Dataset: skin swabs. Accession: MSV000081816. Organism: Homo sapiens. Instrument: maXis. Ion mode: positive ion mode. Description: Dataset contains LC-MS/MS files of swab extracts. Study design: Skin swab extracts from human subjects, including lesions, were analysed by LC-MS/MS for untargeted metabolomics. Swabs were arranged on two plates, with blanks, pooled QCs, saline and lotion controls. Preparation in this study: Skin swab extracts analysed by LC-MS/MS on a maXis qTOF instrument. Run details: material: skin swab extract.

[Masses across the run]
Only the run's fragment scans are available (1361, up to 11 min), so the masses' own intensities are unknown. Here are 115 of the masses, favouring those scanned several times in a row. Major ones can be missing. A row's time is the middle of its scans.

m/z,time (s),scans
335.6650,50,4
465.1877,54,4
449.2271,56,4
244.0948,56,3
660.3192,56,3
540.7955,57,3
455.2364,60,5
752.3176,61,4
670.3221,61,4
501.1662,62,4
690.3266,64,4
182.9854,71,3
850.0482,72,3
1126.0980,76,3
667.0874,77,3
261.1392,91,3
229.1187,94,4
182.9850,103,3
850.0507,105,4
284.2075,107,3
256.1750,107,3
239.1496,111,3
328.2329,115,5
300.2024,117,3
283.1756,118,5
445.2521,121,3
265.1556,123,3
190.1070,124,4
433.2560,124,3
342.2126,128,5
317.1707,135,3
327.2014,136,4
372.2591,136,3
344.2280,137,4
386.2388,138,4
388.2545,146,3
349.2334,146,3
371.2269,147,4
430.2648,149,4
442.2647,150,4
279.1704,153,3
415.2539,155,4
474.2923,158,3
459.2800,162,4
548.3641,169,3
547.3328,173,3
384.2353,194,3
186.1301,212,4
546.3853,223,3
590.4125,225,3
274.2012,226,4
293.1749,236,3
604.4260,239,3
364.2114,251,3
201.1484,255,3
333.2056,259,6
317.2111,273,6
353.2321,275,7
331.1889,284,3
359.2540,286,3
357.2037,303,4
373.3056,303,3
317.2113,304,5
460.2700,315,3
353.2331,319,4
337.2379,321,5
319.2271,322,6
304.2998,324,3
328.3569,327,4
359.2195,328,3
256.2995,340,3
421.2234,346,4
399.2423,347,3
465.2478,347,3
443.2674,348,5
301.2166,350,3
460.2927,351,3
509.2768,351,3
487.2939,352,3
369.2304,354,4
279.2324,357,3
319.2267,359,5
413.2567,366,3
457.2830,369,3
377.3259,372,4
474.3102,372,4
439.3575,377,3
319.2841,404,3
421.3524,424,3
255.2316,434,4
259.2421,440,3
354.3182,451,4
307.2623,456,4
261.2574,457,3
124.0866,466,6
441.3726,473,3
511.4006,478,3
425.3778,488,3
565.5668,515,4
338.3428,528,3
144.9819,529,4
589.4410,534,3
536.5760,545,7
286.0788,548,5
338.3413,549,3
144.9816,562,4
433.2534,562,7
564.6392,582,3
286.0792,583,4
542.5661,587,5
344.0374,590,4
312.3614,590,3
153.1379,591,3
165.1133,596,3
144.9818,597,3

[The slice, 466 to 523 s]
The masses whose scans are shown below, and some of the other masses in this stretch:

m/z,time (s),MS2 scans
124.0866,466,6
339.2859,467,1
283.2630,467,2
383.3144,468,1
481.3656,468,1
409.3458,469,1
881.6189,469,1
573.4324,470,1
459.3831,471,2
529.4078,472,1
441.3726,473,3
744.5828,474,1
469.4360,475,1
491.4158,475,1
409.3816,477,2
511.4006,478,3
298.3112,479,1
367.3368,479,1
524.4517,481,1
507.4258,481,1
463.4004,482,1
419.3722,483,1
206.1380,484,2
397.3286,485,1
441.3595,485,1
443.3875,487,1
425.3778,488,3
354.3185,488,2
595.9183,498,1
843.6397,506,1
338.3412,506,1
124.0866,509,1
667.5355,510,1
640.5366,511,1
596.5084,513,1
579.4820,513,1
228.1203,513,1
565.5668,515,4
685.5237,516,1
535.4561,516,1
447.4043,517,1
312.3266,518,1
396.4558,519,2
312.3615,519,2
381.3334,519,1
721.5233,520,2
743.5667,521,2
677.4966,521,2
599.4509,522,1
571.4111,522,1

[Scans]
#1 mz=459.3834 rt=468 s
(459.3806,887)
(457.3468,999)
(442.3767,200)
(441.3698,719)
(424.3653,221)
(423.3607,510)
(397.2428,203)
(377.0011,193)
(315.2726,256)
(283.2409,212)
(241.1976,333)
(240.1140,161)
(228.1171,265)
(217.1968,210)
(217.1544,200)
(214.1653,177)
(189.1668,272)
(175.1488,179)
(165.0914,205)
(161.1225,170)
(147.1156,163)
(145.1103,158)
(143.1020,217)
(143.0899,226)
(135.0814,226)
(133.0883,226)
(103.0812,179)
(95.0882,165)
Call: Best ion formula, uncertain: C30H51O3+.

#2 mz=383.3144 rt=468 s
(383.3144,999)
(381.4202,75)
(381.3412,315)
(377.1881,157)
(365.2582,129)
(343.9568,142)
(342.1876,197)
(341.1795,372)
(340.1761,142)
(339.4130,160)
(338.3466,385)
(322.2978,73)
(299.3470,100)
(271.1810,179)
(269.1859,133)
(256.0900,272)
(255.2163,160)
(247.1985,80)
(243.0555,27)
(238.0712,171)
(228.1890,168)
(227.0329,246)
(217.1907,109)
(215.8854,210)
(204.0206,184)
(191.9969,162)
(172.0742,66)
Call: Best ion formula, uncertain: C21H44NaO4+. Another ion of the same compound would help confirm this. Some main peaks are unassigned, so the spectrum may be mixed.

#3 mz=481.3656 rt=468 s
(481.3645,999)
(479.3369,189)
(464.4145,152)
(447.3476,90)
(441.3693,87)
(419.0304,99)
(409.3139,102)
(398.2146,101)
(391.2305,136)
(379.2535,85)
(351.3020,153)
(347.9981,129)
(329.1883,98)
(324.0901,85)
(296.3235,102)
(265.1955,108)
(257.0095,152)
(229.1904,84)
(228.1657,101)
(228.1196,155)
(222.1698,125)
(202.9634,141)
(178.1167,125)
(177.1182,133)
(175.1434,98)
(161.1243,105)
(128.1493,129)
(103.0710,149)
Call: Best ion formula, uncertain: C30H50NaO3+. Another ion of the same compound would help confirm this. Some main peaks are unassigned, so the spectrum may be mixed.

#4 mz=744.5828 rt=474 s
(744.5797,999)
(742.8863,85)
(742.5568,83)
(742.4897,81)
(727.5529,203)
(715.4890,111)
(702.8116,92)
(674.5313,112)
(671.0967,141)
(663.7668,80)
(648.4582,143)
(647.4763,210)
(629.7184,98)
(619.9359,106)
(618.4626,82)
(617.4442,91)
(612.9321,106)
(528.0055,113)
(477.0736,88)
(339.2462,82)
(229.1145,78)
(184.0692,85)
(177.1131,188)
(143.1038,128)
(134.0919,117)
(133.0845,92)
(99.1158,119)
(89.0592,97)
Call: Best ion formula, uncertain: C38H82NO12+. Another ion of the same compound would help confirm this.

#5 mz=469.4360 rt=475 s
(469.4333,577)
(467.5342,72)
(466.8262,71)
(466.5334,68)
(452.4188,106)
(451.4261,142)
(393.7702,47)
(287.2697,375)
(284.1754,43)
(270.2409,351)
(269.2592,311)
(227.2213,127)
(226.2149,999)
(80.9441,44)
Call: [M+H]+ of C28H56N2O3; a weak lead is N-[2-[dodecanoyl(2-hydroxyethyl)amino]ethyl]dodecanamide, CCCCCCCCCCCC(=O)NCCN(CCO)C(=O)CCCCCCCCCCC or something close to it. (p = 0.69). Likely class: Fatty Acyls.
Annotated peaks:
226.2149 C14H28NO+
269.2592 C16H33N2O+
270.2409 C16H32NO2+
287.2697 C16H35N2O2+
451.4261 C28H55N2O2+ (loss of H2O)
469.4333 precursor

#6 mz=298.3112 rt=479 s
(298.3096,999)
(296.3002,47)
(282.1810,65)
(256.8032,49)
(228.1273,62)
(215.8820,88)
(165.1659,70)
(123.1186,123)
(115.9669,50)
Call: Best ion formula, uncertain: C19H40NO+. A better scan would help confirm this.

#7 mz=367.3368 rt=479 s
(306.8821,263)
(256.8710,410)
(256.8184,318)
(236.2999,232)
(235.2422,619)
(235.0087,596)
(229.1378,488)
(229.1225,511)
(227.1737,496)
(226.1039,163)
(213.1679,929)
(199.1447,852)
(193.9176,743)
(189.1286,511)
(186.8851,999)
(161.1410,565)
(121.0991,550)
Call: Best ion formula, uncertain: C27H43+. Another ion of the same compound would help confirm this. Some main peaks are unassigned, so the spectrum may be mixed.

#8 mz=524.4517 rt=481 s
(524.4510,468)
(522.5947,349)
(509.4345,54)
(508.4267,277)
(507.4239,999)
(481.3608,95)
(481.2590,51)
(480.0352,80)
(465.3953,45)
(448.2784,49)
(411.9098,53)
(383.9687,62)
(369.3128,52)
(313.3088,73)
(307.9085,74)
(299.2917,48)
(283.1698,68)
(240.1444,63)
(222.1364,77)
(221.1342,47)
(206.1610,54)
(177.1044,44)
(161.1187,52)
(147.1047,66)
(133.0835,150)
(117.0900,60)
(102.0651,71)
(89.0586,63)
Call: Best ion formula, uncertain: C28H62NO7+. Another ion of the same compound would help confirm this. (p = 0.75).
Annotated peaks:
117.0900 C6H13O2+
161.1187 C8H17O3+
240.1444 C9H22NO6+
507.4239 C28H59O7+ (loss of NH3)
524.4510 precursor

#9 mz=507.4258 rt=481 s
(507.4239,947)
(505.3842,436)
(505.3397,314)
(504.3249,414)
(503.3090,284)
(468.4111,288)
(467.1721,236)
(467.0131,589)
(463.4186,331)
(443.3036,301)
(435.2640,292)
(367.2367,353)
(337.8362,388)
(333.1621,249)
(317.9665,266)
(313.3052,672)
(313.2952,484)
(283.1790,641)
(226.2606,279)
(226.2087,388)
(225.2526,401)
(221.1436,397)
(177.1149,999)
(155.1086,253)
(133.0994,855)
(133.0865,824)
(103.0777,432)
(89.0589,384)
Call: Best ion formula, uncertain: C28H59O7+. Some main peaks are unassigned, so the spectrum may be mixed.

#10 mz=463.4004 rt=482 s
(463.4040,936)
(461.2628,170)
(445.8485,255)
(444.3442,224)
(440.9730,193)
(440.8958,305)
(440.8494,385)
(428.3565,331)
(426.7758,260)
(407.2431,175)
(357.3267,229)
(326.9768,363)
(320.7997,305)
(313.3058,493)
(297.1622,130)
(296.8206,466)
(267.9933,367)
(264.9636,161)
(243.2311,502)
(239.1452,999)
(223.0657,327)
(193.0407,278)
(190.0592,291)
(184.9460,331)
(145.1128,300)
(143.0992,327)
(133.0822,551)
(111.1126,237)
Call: Best ion formula, uncertain: C26H55O6+. A better scan would help confirm this. Some main peaks are unassigned, so the spectrum may be mixed.

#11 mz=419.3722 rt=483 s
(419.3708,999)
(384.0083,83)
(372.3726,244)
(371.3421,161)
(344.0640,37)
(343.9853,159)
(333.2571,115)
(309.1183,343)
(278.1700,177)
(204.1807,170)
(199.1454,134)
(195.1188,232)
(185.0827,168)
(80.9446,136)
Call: Best ion formula, uncertain: C24H51O5+. A better scan would help confirm this. Some main peaks are unassigned, so the spectrum may be mixed.

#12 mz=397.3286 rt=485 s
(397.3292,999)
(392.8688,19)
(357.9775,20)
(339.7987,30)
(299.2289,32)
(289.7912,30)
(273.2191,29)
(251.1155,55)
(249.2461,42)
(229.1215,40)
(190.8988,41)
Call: Composition C22H46NaO4+; not identified further. Another ion of the same compound would help confirm this.

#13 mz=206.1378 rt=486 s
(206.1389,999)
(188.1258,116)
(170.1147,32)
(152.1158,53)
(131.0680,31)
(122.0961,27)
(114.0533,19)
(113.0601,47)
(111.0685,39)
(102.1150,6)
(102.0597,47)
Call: [M+H]+ of C9H19NO4; best candidate, uncertain: Dexpanthenol, CC(C)(CO)C(O)C(=O)NCCCO. (p = 0.53).
Annotated peaks:
113.0601 C6H9O2+
122.0961 C8H12N+
188.1258 C9H18NO3+ (loss of H2O)
206.1389 precursor
Ranked candidates for C9H19NO4 [M+H]+:
Dexpanthenol, CC(C)(CO)C(O)C(=O)NCCCO 53%
not listed 47%

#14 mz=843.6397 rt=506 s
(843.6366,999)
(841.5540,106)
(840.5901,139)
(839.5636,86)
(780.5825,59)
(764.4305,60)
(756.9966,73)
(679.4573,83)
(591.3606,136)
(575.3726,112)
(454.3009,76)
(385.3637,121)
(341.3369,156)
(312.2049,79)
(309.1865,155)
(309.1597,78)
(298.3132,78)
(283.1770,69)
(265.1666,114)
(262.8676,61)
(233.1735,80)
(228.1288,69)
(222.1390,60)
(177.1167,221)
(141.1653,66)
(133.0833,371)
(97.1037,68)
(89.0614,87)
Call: Low-mass fragments fit 141.1653 C10H21+, 89.0614 C4H9O2+. Commonly read as 89.0614 (polyethylene glycol unit), though other structures fit.

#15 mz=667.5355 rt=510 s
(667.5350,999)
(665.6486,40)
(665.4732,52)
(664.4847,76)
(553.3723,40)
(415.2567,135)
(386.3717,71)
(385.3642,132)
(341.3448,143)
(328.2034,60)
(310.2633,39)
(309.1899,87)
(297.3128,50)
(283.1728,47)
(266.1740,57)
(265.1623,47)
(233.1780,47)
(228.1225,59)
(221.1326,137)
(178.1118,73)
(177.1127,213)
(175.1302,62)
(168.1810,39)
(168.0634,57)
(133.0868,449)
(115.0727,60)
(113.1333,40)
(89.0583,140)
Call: Best ion formula, uncertain: C36H75O10+. (p = 0.65). Likely class: Organooxygen compounds.
Annotated peaks:
113.1333 C8H17+
221.1326 C17H17+
265.1623 C12H25O6+
283.1728 C12H27O7+
297.3128 C20H41O+
309.1899 C14H29O7+
341.3448 C22H45O2+
385.3642 C24H49O3+
415.2567 C18H39O10+
667.5350 precursor
Ranked candidates for C36H74O10 [M+H]+:
CCCCCCCCCCCCCCCCCCOCCOCCOCCOCCOCCOCCOCCOCCOCCO 20%
CCCCCCCCCCOCCCC(CCCCCC)C(CO)OCCOCCOCCOCCOCCOCCOCCO 3%
not listed 77%

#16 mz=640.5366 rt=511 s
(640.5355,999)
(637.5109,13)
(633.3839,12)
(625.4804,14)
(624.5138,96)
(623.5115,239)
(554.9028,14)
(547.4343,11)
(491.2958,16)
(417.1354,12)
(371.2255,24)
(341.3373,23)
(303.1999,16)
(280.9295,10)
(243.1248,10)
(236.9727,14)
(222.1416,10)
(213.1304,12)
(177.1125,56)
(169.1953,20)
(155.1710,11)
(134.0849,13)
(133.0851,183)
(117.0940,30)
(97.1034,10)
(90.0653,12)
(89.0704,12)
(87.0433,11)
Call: [M+NH4]+ of C34H70O9; probably CCCCCCCCCCCCCCCCCCOCCOCCOCCOCCOCCOCCOCCOCCO or a near isomer. (p = 0.71).
Annotated peaks:
87.0433 C4H7O2+
169.1953 C12H25+
341.3373 C22H45O2+
371.2255 C16H35O9+
623.5115 C34H71O9+ (loss of NH3)
640.5355 precursor

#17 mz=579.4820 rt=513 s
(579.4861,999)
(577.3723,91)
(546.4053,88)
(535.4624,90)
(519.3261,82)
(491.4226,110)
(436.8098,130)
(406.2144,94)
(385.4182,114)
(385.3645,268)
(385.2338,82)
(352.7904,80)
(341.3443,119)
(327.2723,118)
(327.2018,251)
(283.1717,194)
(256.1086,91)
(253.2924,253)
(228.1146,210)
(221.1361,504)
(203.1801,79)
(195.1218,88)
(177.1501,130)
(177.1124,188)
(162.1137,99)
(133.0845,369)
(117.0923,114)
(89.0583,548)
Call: Best ion formula, uncertain: C32H67O8+. (p = 0.62).
Annotated peaks:
117.0923 C6H13O2+
177.1501 C9H21O3+
195.1218 C8H19O5+
203.1801 C15H23+
327.2018 C14H31O8+
341.3443 C22H45O2+
385.3645 C24H49O3+
535.4624 C30H63O7+ (loss of C2H4O)
579.4861 precursor
Ranked candidates for C32H66O8 [M+H]+:
CCCCCCCCCCCCCCCCCCOCCOCCOCCOCCOCCOCCOCCO 38%
not listed 62%

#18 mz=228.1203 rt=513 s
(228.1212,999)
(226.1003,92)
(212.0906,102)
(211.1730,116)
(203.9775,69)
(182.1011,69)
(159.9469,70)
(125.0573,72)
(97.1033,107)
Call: Composition C9H19NNaO4+; not identified further. Another ion of the same compound would help confirm this.

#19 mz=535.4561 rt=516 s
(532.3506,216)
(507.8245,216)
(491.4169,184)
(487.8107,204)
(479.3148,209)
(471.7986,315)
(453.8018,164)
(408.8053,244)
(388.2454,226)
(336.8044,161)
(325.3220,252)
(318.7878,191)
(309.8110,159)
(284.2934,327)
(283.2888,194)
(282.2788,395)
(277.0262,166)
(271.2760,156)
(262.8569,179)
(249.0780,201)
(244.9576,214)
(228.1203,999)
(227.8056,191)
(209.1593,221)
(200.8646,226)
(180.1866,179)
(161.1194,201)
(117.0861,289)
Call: Best ion formula, uncertain: C30H63O7+. A better scan would help confirm this. Some main peaks are unassigned, so the spectrum may be mixed.

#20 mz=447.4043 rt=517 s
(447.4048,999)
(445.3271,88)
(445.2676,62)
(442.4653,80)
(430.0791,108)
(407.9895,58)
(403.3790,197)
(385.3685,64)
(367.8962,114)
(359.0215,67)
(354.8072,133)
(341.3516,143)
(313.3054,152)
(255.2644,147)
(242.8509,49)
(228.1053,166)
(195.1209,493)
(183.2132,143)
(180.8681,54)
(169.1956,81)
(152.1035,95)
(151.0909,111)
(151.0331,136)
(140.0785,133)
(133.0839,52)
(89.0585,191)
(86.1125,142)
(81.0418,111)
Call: Best ion formula, uncertain: C26H55O5+.

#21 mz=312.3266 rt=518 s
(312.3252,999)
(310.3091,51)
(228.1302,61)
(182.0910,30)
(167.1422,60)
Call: Best ion formula, uncertain: C20H42NO+. A better scan would help confirm this.

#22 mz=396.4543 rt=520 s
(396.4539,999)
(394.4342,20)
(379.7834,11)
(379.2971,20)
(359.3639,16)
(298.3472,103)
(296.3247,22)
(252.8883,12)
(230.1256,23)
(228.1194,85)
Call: Best ion formula, uncertain: C27H58N+.

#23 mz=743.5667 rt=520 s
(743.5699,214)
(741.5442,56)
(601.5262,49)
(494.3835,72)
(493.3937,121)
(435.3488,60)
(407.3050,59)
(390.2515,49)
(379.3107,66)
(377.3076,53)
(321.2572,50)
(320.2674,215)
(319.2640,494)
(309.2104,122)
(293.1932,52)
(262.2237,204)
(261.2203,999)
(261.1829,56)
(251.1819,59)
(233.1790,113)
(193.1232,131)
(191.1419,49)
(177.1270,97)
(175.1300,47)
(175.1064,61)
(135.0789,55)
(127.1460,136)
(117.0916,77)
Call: Tentative formulas, best first: C41H80N2O7P+ 0.10.

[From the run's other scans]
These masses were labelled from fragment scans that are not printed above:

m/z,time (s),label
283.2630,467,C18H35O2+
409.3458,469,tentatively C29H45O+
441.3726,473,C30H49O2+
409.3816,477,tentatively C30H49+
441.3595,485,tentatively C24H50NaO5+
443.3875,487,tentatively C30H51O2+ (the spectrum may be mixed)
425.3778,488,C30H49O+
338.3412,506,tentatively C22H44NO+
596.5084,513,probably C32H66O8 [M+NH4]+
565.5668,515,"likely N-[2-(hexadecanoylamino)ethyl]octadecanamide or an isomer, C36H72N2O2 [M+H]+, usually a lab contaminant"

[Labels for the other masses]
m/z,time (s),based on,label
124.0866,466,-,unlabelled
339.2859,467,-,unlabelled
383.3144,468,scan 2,tentatively C21H44NaO4+ (the spectrum may be mixed)
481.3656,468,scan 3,tentatively C30H50NaO3+ (the spectrum may be mixed)
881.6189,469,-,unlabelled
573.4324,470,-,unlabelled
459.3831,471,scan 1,tentatively C30H51O3+
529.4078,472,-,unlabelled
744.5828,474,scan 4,tentatively C38H82NO12+
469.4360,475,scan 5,"tentatively N-[2-[dodecanoyl(2-hydroxyethyl)amino]ethyl]dodecanamide or an isomer, C28H56N2O3 [M+H]+, usually a lab contaminant"
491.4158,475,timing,"probably [M+Na]+ of the molecule that gives 469.4360 (C28H56N2O3), usually a lab contaminant"
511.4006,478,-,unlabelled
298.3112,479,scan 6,tentatively C19H40NO+
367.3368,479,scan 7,tentatively C27H43+ (the spectrum may be mixed)
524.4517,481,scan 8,tentatively C28H62NO7+
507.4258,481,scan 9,tentatively C28H59O7+ (the spectrum may be mixed)
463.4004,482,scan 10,tentatively C26H55O6+ (the spectrum may be mixed)
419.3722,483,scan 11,tentatively C24H51O5+ (the spectrum may be mixed)
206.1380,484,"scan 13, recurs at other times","tentatively Dexpanthenol, C9H19NO4 [M+H]+ (perhaps background, or a peak's tail)"
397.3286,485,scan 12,probably C22H46NaO4+
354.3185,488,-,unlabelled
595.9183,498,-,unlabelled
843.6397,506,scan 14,unlabelled
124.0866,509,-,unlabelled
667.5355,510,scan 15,tentatively C36H75O10+
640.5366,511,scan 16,"likely CCCCCCCCCCCCCCCCCCOCCOCCOCCOCCOCCOCCOCCOCCO or an isomer, C34H70O9 [M+NH4]+, usually a lab contaminant"
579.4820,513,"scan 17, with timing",probably [M+H]+ of the molecule that gives 596.5084 (C32H66O8)
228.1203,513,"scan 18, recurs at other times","probably C9H19NNaO4+ (perhaps background, or a peak's tail)"
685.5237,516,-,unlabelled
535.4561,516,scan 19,tentatively C30H63O7+ (the spectrum may be mixed)
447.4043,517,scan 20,tentatively C26H55O5+
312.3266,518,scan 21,tentatively C20H42NO+
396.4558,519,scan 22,tentatively C27H58N+
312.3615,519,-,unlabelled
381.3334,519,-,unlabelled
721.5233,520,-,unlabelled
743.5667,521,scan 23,unlabelled
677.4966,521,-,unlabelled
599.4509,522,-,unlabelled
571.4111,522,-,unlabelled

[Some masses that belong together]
- At 475 s, 2 masses probably come from one molecule, tentatively N-[2-[dodecanoyl(2-hydroxyethyl)amino]ethyl]dodecanamide or an isomer (C28H56N2O3), usually a lab contaminant: 469.4360 [M+H]+ and 491.4158 [M+Na]+.
- At 513 s, 2 masses probably come from one molecule, C32H66O8: 596.5084 [M+NH4]+ and 579.4820 [M+H]+.